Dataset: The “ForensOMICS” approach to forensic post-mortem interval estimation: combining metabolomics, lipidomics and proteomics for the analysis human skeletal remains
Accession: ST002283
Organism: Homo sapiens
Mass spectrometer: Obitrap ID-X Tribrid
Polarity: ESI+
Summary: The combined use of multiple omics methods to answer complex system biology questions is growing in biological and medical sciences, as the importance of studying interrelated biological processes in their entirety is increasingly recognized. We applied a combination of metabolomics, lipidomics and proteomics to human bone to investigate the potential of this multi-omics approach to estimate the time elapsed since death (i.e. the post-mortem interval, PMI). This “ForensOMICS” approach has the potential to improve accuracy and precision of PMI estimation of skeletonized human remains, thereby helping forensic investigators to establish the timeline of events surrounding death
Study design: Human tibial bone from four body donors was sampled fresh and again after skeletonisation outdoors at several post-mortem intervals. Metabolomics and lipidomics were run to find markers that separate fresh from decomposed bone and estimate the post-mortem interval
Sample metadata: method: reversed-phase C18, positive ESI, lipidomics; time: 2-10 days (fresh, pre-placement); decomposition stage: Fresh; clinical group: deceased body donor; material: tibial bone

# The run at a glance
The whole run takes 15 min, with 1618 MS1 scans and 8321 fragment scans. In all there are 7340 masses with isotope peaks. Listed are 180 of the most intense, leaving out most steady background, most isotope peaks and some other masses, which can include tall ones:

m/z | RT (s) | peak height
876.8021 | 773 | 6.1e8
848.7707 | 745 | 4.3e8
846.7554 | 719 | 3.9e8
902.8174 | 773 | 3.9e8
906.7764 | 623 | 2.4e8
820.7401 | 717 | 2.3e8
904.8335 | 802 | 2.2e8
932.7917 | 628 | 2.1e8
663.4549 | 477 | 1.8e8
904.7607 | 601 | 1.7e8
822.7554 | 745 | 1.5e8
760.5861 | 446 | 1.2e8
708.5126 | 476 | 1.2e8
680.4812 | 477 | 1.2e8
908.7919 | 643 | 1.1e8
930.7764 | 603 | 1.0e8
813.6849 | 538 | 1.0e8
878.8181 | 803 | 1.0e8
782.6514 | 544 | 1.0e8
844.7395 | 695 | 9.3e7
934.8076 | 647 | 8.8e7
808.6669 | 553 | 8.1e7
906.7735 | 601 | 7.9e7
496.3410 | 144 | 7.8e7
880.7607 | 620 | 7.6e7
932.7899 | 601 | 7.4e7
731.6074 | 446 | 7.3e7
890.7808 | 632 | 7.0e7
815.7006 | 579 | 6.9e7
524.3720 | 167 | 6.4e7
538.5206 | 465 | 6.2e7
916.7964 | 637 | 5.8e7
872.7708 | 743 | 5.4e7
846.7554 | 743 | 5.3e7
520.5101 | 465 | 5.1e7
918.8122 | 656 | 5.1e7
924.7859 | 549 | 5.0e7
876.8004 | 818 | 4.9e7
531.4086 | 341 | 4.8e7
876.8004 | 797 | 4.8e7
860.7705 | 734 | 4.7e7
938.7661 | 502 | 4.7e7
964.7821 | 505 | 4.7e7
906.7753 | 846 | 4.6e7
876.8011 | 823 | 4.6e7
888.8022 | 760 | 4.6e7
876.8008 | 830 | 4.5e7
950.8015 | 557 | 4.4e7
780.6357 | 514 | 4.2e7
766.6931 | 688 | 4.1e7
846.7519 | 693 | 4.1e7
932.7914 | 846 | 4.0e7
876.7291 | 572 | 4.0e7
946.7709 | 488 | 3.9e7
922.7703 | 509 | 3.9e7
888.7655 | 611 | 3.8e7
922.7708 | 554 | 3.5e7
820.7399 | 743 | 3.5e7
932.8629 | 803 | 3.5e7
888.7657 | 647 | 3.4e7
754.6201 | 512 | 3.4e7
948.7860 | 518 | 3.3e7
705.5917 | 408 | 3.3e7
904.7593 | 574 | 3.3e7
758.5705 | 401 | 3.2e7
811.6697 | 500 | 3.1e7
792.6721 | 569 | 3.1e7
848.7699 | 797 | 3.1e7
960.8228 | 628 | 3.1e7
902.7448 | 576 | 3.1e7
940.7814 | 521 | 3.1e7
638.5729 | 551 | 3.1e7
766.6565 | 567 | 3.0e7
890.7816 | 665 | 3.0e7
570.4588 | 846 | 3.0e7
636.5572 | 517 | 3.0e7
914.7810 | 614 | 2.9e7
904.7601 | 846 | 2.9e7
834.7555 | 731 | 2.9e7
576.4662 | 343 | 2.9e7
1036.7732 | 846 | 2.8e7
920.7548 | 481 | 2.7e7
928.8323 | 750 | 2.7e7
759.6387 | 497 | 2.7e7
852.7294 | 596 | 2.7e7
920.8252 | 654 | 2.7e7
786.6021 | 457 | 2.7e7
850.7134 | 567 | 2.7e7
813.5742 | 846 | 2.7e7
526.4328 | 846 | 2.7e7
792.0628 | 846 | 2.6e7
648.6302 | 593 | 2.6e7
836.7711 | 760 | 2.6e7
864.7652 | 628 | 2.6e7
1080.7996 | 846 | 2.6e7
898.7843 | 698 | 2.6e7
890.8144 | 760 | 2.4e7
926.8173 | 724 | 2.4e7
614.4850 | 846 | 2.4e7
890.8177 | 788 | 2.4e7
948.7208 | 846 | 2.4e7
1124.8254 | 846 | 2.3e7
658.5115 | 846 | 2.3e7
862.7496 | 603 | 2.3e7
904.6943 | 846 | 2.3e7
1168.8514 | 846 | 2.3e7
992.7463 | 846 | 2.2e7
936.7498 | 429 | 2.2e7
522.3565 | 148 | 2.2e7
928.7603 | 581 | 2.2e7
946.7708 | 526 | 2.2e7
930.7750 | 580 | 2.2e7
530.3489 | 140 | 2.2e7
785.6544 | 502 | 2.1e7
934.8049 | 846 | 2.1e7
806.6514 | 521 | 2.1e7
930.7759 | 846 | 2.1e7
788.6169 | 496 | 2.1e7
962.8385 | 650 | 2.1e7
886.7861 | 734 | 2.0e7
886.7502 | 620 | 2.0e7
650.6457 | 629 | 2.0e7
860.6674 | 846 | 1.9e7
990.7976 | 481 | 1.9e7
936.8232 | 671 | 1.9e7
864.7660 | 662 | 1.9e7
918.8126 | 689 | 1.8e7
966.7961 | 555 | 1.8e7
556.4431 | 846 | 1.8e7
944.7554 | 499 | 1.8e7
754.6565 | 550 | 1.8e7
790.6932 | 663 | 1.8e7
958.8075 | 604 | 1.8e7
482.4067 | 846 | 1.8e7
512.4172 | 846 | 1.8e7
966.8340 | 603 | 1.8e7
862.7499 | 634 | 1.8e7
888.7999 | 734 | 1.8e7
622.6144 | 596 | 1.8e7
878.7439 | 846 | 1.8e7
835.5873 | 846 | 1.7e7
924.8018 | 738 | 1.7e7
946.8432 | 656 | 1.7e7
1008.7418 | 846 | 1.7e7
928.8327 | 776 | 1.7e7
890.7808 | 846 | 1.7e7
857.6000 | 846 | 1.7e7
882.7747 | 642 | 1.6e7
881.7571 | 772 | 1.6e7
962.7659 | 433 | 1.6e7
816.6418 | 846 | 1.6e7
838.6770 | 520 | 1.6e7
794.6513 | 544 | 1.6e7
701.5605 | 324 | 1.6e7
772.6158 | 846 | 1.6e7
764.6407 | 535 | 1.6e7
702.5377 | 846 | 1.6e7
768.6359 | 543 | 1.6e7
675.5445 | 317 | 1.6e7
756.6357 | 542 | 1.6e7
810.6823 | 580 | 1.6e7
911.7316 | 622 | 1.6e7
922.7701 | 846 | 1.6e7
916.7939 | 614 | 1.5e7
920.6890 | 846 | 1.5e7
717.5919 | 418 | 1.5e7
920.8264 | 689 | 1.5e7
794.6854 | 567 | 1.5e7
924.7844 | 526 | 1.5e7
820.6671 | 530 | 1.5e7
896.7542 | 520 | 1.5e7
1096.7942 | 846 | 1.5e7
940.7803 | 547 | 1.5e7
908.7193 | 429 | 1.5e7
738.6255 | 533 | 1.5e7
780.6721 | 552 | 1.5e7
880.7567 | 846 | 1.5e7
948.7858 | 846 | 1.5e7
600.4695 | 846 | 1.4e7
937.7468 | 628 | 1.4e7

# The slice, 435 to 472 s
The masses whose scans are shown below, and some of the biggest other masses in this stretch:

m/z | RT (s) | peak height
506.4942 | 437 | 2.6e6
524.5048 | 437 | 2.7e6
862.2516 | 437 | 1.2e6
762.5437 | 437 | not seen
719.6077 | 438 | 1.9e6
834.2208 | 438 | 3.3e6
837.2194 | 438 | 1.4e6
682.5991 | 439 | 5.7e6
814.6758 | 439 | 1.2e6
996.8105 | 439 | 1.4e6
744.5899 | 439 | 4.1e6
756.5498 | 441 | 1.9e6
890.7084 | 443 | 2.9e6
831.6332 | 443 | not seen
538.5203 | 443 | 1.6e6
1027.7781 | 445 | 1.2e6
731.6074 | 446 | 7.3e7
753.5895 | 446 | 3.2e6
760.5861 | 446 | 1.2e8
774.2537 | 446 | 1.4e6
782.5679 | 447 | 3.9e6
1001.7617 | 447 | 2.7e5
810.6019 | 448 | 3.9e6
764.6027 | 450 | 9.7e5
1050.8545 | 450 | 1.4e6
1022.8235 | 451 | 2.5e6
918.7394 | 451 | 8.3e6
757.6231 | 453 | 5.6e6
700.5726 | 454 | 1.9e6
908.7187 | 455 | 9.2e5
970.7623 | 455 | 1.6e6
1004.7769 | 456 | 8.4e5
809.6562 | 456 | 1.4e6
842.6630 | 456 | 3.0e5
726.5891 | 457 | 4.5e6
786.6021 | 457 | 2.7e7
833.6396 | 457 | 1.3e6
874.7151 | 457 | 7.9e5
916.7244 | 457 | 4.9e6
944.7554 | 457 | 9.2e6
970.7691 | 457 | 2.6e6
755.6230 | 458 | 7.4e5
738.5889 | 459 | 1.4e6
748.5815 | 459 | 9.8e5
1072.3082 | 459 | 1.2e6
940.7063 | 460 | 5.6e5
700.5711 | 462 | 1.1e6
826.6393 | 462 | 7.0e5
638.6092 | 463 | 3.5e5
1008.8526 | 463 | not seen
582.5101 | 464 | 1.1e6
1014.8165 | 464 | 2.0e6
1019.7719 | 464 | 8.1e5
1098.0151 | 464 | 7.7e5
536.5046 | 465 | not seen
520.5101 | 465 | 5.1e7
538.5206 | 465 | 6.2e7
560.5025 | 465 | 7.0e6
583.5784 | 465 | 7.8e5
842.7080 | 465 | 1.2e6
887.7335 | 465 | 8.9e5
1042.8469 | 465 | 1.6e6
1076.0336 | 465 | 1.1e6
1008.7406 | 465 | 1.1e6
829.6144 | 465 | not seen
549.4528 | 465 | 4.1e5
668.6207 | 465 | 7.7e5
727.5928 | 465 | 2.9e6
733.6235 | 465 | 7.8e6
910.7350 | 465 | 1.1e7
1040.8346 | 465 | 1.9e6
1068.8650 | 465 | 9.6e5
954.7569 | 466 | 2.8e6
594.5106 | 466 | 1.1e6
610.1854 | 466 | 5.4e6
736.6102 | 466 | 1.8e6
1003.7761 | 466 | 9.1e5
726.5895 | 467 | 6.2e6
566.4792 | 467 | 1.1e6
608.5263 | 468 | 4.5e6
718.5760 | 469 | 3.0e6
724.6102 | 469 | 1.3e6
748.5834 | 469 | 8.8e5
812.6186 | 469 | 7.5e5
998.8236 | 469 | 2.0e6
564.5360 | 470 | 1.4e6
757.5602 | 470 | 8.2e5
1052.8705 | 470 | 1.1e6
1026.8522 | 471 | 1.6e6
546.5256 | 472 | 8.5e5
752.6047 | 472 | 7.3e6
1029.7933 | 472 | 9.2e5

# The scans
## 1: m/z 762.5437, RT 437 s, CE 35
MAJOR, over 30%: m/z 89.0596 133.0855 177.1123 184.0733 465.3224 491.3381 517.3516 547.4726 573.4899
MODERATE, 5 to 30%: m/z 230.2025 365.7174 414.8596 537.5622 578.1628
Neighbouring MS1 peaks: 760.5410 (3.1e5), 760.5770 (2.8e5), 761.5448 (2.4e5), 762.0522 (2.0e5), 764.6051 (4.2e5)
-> Level 3: PC O-36:7 | C44H76NO7P | [M+H]+.
Peaks:
- 547.4726 C35H63O4+
- 537.5622 C36H73O2+
- 184.0733 C5H15NO4P+

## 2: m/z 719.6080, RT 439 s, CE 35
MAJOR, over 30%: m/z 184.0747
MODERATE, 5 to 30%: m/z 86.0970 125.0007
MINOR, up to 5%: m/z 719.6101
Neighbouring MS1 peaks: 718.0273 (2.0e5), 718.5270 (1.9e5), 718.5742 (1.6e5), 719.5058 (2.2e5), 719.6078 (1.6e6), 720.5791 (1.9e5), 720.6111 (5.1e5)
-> Lipid: SM 35:0;O2 (C40H83N2O6P, [M+H]+).
Peaks:
- 719.6101 C40H84N2O6P+ (precursor)
- 184.0747 C12H10NO+
- 125.0007 C2H6O4P+
- 86.0970 C5H12N+

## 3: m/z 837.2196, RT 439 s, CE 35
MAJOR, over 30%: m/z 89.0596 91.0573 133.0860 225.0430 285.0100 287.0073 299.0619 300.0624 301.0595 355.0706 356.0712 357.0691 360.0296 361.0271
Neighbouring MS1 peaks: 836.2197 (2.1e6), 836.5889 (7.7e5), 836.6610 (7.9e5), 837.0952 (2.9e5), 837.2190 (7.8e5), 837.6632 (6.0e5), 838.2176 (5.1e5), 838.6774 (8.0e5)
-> Small ions: 89.0596 C4H9O2+. Often a marker: 89.0596 (polyethylene glycol unit); isomers are possible. The spectrum may be mixed.

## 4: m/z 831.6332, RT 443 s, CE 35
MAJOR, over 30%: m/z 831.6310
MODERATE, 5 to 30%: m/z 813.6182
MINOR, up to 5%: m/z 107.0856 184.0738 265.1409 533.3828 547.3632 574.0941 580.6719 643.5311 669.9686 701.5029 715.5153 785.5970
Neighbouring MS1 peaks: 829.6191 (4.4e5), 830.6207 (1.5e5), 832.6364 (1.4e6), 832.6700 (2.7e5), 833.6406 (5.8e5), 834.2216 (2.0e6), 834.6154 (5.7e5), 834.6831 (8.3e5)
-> Small ions: 107.0856 C8H11+.

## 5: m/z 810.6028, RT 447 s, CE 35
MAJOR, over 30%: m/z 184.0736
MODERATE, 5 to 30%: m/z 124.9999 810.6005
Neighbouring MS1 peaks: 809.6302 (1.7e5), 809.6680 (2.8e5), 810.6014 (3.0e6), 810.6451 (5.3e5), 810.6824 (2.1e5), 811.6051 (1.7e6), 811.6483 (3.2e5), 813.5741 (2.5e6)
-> Likely formula C46H84NO8P ([M+H]+, ion C46H85NO8P+). Likely class: Glycerophospholipids.
Peaks:
- 810.6005 C46H85NO8P+ (precursor)
- 184.0736 C5H15NO4P+
- 124.9999 C2H6O4P+

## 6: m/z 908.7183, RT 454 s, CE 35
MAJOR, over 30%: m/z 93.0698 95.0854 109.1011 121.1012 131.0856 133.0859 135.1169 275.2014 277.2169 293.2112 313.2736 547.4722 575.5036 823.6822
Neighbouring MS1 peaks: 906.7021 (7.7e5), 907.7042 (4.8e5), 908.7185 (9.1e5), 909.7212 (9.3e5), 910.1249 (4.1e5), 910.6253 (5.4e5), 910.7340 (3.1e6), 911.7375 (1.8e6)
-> Small ions: 131.0856 C10H11+, 109.1011 C8H13+, 95.0854 C7H11+, 93.0698 C7H9+.

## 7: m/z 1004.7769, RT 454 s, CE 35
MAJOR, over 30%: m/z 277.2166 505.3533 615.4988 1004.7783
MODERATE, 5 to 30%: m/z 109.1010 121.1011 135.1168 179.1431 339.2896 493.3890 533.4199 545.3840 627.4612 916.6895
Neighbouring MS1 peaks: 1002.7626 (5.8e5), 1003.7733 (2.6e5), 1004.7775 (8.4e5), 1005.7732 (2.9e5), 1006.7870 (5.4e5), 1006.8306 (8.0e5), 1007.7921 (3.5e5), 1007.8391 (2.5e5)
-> Small ions: 109.1010 C8H13+.

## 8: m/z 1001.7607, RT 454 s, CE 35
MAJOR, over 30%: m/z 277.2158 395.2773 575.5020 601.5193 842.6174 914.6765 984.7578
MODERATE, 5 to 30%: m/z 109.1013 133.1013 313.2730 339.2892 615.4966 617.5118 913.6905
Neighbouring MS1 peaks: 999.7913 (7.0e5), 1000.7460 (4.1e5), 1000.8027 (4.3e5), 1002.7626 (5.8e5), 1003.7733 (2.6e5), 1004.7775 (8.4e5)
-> Tentative composition C65H102NaO6+. This ion alone may not settle the call.
Peaks:
- 984.7578 C65H101NaO5+•
- 914.6765 C60H91NaO5+•
- 842.6174 C56H83NaO4+•
- 601.5193 C39H69O4+
- 395.2773 C21H40NaO5+
- 339.2892 C21H39O3+
- 313.2730 C19H37O3+
- 277.2158 C18H29O2+
- 109.1013 C8H13+

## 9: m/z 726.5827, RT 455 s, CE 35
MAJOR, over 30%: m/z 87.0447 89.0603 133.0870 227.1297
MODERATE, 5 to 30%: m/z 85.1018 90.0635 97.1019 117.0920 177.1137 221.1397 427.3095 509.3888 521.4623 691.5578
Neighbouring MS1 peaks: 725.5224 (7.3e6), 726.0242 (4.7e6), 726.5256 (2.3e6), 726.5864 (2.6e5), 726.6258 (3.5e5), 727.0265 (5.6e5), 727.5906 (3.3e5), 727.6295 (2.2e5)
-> Small ions: 89.0603 C4H9O2+, 87.0447 C4H7O2+, 85.1018 C6H13+. Often a marker: 89.0603 (polyethylene glycol unit); isomers are possible. The spectrum may be mixed.

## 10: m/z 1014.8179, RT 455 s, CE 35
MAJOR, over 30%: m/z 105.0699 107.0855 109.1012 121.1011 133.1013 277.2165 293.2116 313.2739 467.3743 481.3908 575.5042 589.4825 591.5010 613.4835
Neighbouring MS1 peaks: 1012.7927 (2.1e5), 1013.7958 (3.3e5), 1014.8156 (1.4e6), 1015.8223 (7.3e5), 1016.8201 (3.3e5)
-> Small ions: 109.1012 C8H13+, 107.0855 C8H11+, 105.0699 C8H9+.

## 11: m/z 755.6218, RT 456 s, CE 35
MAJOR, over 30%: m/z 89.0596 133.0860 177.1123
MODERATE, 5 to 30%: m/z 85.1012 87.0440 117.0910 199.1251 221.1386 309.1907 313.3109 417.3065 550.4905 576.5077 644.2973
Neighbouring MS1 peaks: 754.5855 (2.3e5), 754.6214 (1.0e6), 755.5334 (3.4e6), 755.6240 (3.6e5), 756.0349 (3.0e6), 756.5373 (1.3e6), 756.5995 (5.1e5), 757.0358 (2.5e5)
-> Tentative composition C44H84NO8+. The selected precursor is its M+1 isotope peak. The spectrum may be mixed.

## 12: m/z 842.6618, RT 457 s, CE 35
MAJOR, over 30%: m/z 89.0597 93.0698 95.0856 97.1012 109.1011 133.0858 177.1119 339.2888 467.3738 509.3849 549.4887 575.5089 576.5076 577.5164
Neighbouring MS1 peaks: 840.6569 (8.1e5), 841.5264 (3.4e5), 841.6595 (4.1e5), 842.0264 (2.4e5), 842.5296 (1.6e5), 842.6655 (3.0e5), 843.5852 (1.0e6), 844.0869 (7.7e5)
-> Tentative composition C48H93NO8P+. This scan alone may not settle the call. The spectrum may be mixed.
Peaks:
- 577.5164 C37H69O4+
- 549.4887 C35H65O4+
- 467.3738 C28H51O5+
- 339.2888 C21H39O3+
- 109.1011 C8H13+
- 97.1012 C7H13+
- 95.0856 C7H11+
- 93.0698 C7H9+

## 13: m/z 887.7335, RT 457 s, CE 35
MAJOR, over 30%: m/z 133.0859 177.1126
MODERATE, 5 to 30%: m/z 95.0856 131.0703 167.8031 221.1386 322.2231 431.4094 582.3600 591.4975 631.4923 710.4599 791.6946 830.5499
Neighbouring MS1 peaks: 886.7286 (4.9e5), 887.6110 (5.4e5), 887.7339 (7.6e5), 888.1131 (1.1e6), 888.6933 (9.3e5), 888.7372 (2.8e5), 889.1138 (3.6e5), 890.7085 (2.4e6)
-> Small ions: 131.0703 C6H11O3+, 95.0856 C7H11+. The spectrum may be mixed.

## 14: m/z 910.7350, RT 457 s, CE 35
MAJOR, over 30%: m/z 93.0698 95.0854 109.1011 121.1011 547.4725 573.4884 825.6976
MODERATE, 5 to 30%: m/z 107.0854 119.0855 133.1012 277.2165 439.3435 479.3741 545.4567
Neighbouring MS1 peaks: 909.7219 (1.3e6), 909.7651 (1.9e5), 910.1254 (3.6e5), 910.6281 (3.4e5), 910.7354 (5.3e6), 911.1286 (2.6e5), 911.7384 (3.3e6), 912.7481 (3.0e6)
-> Small ions: 119.0855 C9H11+, 109.1011 C8H13+, 107.0854 C8H11+, 95.0854 C7H11+, 93.0698 C7H9+.

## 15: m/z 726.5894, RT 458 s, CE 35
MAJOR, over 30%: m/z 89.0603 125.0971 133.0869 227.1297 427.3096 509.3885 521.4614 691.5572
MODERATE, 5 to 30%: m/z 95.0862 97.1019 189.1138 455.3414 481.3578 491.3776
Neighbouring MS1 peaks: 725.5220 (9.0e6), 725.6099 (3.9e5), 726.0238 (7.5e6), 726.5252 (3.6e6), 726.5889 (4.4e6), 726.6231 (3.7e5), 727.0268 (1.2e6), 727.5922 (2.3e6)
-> Tentative composition C42H80NO8+. The spectrum may be mixed.

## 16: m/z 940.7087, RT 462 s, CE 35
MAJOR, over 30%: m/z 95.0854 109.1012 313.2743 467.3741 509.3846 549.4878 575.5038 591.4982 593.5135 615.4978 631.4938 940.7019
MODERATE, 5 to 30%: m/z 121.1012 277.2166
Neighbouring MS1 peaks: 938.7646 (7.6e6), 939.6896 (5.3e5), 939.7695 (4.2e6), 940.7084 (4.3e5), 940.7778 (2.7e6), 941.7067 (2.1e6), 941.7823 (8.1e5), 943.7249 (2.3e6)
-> Small ions: 109.1012 C8H13+, 95.0854 C7H11+. The spectrum may be mixed.

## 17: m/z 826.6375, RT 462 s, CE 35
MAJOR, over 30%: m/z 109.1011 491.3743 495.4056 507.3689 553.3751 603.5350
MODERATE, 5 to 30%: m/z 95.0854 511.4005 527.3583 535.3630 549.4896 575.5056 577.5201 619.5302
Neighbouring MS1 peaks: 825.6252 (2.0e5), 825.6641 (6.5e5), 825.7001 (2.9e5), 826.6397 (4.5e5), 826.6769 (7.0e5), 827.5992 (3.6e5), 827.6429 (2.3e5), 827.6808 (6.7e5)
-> Tentative composition C47H88NO10+. The spectrum may be mixed.
Peaks:
- 619.5302 C39H71O5+
- 603.5350 C39H71O4+
- 577.5201 C37H69O4+
- 575.5056 C37H67O4+
- 553.3751 C31H53O8+
- 549.4896 C35H65O4+
- 527.3583 C29H51O8+
- 511.4005 C30H55O6+
- 507.3689 C30H51O6+
- 495.4056 C30H55O5+
- 491.3743 C30H51O5+
- 109.1011 C8H13+
- 95.0854 C7H11+

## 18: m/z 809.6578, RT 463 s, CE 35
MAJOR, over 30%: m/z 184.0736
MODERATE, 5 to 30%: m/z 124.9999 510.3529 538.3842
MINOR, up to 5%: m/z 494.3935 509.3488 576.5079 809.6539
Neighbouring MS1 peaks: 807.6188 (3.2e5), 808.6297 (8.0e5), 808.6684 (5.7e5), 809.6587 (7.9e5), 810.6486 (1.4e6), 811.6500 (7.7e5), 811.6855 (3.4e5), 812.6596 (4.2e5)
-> Probably SM 42:4;O2, C47H89N2O6P, as [M+H]+.
Peaks:
- 809.6539 C47H90N2O6P+ (precursor)
- 509.3488 C28H50N2O4P+
- 184.0736 C5H15NO4P+
- 124.9999 C2H6O4P+

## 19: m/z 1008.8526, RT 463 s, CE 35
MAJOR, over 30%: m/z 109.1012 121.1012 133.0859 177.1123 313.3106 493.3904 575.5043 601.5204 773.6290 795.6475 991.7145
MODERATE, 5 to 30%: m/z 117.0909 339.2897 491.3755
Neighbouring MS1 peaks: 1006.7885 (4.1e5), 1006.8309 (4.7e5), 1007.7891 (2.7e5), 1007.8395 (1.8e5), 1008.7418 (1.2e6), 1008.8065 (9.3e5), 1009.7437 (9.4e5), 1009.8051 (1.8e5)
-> Small ions: 117.0909 C6H13O2+, 109.1012 C8H13+.

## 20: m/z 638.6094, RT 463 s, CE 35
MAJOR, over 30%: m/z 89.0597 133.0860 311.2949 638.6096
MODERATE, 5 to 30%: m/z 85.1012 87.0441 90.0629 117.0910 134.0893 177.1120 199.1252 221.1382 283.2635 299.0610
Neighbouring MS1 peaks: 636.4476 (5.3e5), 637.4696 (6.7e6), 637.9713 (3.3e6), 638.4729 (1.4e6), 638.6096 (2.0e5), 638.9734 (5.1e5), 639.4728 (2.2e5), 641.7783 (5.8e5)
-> Composition C40H80NO4+; not identified further. This scan alone may not settle the call. The spectrum may be mixed.
Peaks:
- 638.6096 C40H80NO4+ (precursor)
- 311.2949 C20H39O2+
- 283.2635 C18H35O2+
- 117.0910 C6H13O2+
- 87.0441 C4H7O2+
- 85.1012 C6H13+

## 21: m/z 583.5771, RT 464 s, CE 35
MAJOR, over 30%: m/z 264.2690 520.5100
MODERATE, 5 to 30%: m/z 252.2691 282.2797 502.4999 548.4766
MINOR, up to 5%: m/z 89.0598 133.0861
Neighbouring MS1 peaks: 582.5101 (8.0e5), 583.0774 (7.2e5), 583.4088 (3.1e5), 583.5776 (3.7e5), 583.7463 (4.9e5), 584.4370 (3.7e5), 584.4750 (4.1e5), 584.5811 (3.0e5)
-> Tentatively the lipid Cer 36:1;O2 (C36H71NO3, [M+NH4]+). The spectrum may be mixed.
Peaks:
- 520.5100 C34H66NO2+
- 502.4999 C34H64NO+
- 282.2797 C18H36NO+
- 264.2690 C18H34N+
- 252.2691 C17H34N+

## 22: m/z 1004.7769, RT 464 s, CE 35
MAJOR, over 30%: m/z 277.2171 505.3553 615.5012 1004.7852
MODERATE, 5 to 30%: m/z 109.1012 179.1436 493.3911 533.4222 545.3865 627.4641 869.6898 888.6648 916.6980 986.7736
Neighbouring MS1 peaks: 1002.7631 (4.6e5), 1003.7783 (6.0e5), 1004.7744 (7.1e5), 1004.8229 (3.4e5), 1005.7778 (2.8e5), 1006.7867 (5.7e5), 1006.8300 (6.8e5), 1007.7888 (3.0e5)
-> Small ions: 109.1012 C8H13+.

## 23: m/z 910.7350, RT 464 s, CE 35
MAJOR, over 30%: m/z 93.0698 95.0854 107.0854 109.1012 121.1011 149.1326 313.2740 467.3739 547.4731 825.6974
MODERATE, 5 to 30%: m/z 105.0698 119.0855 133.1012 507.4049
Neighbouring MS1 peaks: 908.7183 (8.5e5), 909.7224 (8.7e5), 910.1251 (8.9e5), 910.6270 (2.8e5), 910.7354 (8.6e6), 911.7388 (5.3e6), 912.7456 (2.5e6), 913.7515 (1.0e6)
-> Small ions: 149.1326 C11H17+, 119.0855 C9H11+, 109.1012 C8H13+, 107.0854 C8H11+, 105.0698 C8H9+, 95.0854 C7H11+, 93.0698 C7H9+.

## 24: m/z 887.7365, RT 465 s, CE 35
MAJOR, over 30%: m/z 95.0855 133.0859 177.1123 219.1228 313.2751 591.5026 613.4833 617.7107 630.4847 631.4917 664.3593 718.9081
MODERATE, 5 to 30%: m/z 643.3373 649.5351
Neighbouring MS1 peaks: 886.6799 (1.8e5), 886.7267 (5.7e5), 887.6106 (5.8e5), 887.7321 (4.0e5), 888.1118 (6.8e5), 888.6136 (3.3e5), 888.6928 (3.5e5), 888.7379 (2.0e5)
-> Small ions: 95.0855 C7H11+. The spectrum may be mixed.

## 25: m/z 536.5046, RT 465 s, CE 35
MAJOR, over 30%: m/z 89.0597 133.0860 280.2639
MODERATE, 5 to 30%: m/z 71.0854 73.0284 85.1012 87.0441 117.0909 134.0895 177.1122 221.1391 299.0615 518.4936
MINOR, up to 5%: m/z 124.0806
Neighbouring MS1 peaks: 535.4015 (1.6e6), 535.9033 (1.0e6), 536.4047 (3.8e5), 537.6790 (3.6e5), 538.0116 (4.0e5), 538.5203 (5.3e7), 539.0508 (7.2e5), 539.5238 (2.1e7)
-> Tentative composition C34H66NO3+. This spectrum alone may not be enough to confirm it.
Peaks:
- 518.4936 C34H64NO2+ loss of H2O
- 280.2639 C18H34NO+
- 117.0909 C6H13O2+
- 87.0441 C4H7O2+
- 85.1012 C6H13+
- 73.0284 C3H5O2+
- 71.0854 C5H11+

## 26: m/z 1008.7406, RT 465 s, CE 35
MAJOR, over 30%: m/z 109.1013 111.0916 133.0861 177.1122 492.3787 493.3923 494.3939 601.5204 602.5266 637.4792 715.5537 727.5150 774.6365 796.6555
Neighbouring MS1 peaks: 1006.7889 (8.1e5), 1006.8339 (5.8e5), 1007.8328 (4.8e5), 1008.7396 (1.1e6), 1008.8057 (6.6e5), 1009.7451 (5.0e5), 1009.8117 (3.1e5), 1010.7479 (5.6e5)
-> Small ions: 111.0916 C6H11N2+, 109.1013 C8H13+.

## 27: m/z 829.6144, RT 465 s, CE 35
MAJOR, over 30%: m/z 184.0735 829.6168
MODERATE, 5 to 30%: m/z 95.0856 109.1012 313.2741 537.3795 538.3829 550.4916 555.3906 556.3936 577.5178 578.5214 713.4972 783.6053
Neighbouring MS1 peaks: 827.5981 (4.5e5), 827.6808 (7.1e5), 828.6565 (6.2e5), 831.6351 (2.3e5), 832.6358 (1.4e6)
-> Mass differences fit CH2O2 to 783.6053. Small ions: 109.1012 C8H13+, 95.0856 C7H11+.

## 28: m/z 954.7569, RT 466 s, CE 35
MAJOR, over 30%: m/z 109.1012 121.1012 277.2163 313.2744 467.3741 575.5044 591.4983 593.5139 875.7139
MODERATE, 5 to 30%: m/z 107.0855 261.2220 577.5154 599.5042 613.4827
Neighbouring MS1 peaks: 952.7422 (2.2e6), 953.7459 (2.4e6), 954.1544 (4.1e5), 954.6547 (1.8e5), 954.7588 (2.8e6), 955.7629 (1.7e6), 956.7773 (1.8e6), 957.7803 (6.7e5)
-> Tentative composition C62H100NO6+. This scan alone may not settle the call.
Peaks:
- 875.7139 C57H95O6+ loss of C5H5N
- 613.4827 C39H65O5+
- 599.5042 C39H67O4+
- 593.5139 C37H69O5+
- 591.4983 C37H67O5+
- 575.5044 C37H67O4+
- 467.3741 C28H51O5+
- 313.2744 C19H37O3+
- 277.2163 C18H29O2+
- 261.2220 C18H29O+
- 109.1012 C8H13+
- 107.0855 C8H11+

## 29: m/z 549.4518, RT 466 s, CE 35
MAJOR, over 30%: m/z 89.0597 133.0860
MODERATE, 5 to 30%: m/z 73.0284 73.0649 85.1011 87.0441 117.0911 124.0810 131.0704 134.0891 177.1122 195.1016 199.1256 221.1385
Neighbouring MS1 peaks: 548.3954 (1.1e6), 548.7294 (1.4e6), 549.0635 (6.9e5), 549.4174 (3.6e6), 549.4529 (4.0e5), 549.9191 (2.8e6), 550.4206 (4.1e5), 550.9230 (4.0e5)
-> Tentative composition C34H61O5+. This ion alone may not settle the call. The spectrum may be mixed.
Peaks:
- 195.1016 C11H15O3+
- 131.0704 C6H11O3+
- 117.0911 C6H13O2+
- 87.0441 C4H7O2+
- 85.1011 C6H13+
- 73.0649 C4H9O+
- 73.0284 C3H5O2+

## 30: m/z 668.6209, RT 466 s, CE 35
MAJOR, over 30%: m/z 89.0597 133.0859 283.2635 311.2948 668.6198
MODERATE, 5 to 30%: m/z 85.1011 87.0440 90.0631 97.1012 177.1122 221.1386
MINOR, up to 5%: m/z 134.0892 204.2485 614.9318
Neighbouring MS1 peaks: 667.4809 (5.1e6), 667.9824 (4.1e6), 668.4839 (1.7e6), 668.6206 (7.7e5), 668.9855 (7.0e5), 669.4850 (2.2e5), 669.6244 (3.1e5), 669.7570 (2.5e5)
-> Tentative composition C41H82NO5+. The spectrum may be mixed.
Peaks:
- 668.6198 C41H82NO5+ (precursor)
- 311.2948 C20H39O2+
- 283.2635 C18H35O2+
- 97.1012 C7H13+
- 87.0440 C4H7O2+
- 85.1011 C6H13+

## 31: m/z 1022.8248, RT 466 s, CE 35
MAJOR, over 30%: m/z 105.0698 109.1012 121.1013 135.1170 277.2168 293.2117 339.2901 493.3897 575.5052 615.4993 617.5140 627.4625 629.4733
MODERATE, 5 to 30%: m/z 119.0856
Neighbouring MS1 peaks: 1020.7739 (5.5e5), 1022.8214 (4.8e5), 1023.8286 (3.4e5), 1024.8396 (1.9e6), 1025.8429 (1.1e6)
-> Small ions: 119.0856 C9H11+, 109.1012 C8H13+, 105.0698 C8H9+.

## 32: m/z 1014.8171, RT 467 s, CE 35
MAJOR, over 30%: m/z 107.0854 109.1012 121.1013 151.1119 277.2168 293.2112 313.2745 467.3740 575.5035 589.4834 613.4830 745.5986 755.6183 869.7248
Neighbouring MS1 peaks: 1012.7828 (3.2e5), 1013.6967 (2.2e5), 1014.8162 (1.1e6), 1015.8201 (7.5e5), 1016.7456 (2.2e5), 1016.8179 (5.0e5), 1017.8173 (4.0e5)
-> Small ions: 151.1119 C10H15O+, 109.1012 C8H13+, 107.0854 C8H11+.

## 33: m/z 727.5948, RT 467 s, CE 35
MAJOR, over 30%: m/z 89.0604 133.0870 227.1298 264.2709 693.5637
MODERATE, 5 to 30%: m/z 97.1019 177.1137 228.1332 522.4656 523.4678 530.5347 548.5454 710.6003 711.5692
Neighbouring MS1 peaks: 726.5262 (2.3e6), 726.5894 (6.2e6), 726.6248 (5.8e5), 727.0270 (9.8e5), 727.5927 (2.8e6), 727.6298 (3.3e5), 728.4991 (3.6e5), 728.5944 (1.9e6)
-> Tentative composition C43H80N2NaO5+. This ion alone may not settle the call.
Peaks:
- 523.4678 C31H64NaO4+
- 522.4656 C34H61NNaO+
- 227.1298 C15H17NO+•
- 97.1019 C7H13+

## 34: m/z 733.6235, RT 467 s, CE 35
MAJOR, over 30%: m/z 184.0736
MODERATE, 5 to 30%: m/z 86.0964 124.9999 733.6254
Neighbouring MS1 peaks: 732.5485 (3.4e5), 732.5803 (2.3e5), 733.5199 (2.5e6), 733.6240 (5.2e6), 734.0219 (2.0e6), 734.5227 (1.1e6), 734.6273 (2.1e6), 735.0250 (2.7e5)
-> Fragments are those of a sphingomyelin. Mass fits SM 36:0;O2, C41H85N2O6P, as [M+H]+. Only the total of carbons and double bonds is known.
Peaks:
- 733.6254 C41H86N2O6P+ (precursor)
- 184.0736 C5H15NO4P+
- 124.9999 C2H6O4P+
- 86.0964 C5H12N+

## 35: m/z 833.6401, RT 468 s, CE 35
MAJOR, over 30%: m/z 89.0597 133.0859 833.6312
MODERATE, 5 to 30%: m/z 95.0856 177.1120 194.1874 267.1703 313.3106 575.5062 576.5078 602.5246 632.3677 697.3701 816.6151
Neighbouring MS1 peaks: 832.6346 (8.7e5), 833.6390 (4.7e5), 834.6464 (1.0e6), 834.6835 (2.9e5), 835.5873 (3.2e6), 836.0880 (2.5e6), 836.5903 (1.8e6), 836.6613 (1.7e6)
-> Tentatively CCCCCCCCCCCCCCCCOCCOCCOCCOCCOCCOCCOCCOCCOCCOCCOCCOCCOCCO or a related isomer (C42H86O14, [M+NH4]+). The selected precursor is its M+1 isotope peak.

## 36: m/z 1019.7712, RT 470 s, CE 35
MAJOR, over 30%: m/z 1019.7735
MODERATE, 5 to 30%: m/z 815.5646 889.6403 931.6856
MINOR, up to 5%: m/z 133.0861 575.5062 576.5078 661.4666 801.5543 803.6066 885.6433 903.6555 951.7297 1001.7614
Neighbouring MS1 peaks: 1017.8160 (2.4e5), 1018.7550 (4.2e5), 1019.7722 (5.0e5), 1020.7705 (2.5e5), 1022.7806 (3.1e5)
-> Mass differences fit H2O to 1001.7614.

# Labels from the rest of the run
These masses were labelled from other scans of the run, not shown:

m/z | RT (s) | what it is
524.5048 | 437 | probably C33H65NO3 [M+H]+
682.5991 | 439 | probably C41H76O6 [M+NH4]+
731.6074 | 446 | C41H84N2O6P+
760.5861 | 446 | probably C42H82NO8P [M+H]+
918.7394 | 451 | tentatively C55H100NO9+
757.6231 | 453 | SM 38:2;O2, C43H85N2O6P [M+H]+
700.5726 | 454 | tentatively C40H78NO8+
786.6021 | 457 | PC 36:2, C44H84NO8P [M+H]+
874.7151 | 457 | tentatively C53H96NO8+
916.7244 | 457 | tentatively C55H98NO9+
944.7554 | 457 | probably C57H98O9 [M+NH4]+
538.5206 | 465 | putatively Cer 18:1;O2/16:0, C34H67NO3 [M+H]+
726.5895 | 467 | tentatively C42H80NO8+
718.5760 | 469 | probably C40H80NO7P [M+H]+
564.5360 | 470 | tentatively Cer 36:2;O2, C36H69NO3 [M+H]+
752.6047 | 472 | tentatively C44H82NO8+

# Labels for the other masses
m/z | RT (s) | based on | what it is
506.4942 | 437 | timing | probably [M+H-H2O]+ of the molecule that gives 524.5048 (C33H65NO3)
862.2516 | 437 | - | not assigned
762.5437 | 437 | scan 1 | PC O-36:7, C44H76NO7P [M+H]+ (not in the survey scan, so doubtful)
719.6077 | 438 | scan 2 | SM 35:0;O2, C40H83N2O6P [M+H]+
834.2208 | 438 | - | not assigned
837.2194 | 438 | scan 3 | not assigned
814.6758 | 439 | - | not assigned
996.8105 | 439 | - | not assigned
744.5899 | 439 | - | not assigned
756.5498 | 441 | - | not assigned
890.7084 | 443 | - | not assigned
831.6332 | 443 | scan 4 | not assigned
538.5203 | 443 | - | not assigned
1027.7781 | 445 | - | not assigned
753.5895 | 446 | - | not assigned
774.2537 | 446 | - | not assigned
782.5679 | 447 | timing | probably [M+Na]+ of the molecule that gives 760.5861 (C42H82NO8P)
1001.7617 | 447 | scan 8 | tentatively C65H102NaO6+
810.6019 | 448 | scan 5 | probably C46H84NO8P [M+H]+
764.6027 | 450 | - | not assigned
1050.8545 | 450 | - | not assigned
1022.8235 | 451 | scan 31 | not assigned
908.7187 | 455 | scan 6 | not assigned
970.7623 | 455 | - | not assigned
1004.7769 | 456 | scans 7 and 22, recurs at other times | not assigned (perhaps background, or a peak's tail)
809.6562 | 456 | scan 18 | likely SM 42:4;O2, C47H89N2O6P [M+H]+
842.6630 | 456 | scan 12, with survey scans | probably an isotope peak of 841.6582, and not the ion that its scan alone suggests
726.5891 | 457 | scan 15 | tentatively C42H80NO8+ (the spectrum may be mixed)
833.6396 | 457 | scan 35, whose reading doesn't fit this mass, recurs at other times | not assigned (perhaps background, or a peak's tail)
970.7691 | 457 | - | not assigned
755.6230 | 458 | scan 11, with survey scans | probably an isotope peak of 754.6200
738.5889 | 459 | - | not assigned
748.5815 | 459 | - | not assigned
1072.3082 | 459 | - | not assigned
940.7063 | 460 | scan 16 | not assigned
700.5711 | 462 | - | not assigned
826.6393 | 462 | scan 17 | tentatively C47H88NO10+ (the spectrum may be mixed)
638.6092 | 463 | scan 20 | probably C40H80NO4+ (the spectrum may be mixed)
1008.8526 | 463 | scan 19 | not assigned
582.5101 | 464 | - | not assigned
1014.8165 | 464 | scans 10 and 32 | not assigned
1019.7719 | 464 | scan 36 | not assigned
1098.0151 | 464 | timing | probably [2M+Na]+ of the molecule that gives 538.5206 (putatively Cer 18:1;O2/16:0)
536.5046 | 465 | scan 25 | tentatively C34H66NO3+ (not in the survey scan, so doubtful)
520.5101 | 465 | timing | probably [M+H-H2O]+ of the molecule that gives 538.5206 (putatively Cer 18:1;O2/16:0)
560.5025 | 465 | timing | probably [M+Na]+ of the molecule that gives 538.5206 (putatively Cer 18:1;O2/16:0)
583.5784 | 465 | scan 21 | tentatively Cer 36:1;O2, C36H71NO3 [M+NH4]+ (the spectrum may be mixed)
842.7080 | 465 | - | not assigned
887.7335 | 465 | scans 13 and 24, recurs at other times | not assigned (perhaps background, or a peak's tail)
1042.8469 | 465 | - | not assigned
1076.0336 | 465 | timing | probably [2M+H]+ of the molecule that gives 538.5206 (putatively Cer 18:1;O2/16:0)
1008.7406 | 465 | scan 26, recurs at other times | not assigned (perhaps background, or a peak's tail)
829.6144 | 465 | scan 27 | not assigned
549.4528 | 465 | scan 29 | tentatively C34H61O5+ (the spectrum may be mixed)
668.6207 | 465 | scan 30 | tentatively C41H82NO5+ (the spectrum may be mixed)
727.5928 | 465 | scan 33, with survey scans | probably an isotope peak of 726.5895, and not the ion that its scan alone suggests
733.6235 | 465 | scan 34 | SM 36:0;O2, C41H85N2O6P [M+H]+
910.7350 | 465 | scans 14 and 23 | not assigned
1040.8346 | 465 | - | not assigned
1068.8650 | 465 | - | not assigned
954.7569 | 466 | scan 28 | tentatively C62H100NO6+
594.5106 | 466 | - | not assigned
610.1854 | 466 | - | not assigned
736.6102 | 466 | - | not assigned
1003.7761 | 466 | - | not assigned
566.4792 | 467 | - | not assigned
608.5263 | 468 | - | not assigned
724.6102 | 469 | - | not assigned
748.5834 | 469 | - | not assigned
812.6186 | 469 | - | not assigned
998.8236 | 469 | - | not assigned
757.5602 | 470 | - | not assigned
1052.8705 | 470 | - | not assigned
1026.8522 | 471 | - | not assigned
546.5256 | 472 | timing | probably [M+H-H2O]+ of the molecule that gives 564.5360 (tentatively Cer 36:2;O2)
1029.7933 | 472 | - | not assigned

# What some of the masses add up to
- At 437 s, 2 masses probably come from one molecule, C33H65NO3: 524.5048 [M+H]+ and 506.4942 [M+H-H2O]+.
- At 446 s, 2 masses probably come from one molecule, C42H82NO8P: 760.5861 [M+H]+ and 782.5679 [M+Na]+.
- At 465 s, 5 masses probably come from one molecule, putatively Cer 18:1;O2/16:0 (C34H67NO3): 538.5206 [M+H]+, 560.5025 [M+Na]+, 520.5101 [M+H-H2O]+, 1076.0336 [2M+H]+ and 1098.0151 [2M+Na]+.
- At 470 s, 2 masses probably come from one molecule, tentatively Cer 36:2;O2 (C36H69NO3): 564.5360 [M+H]+ and 546.5256 [M+H-H2O]+.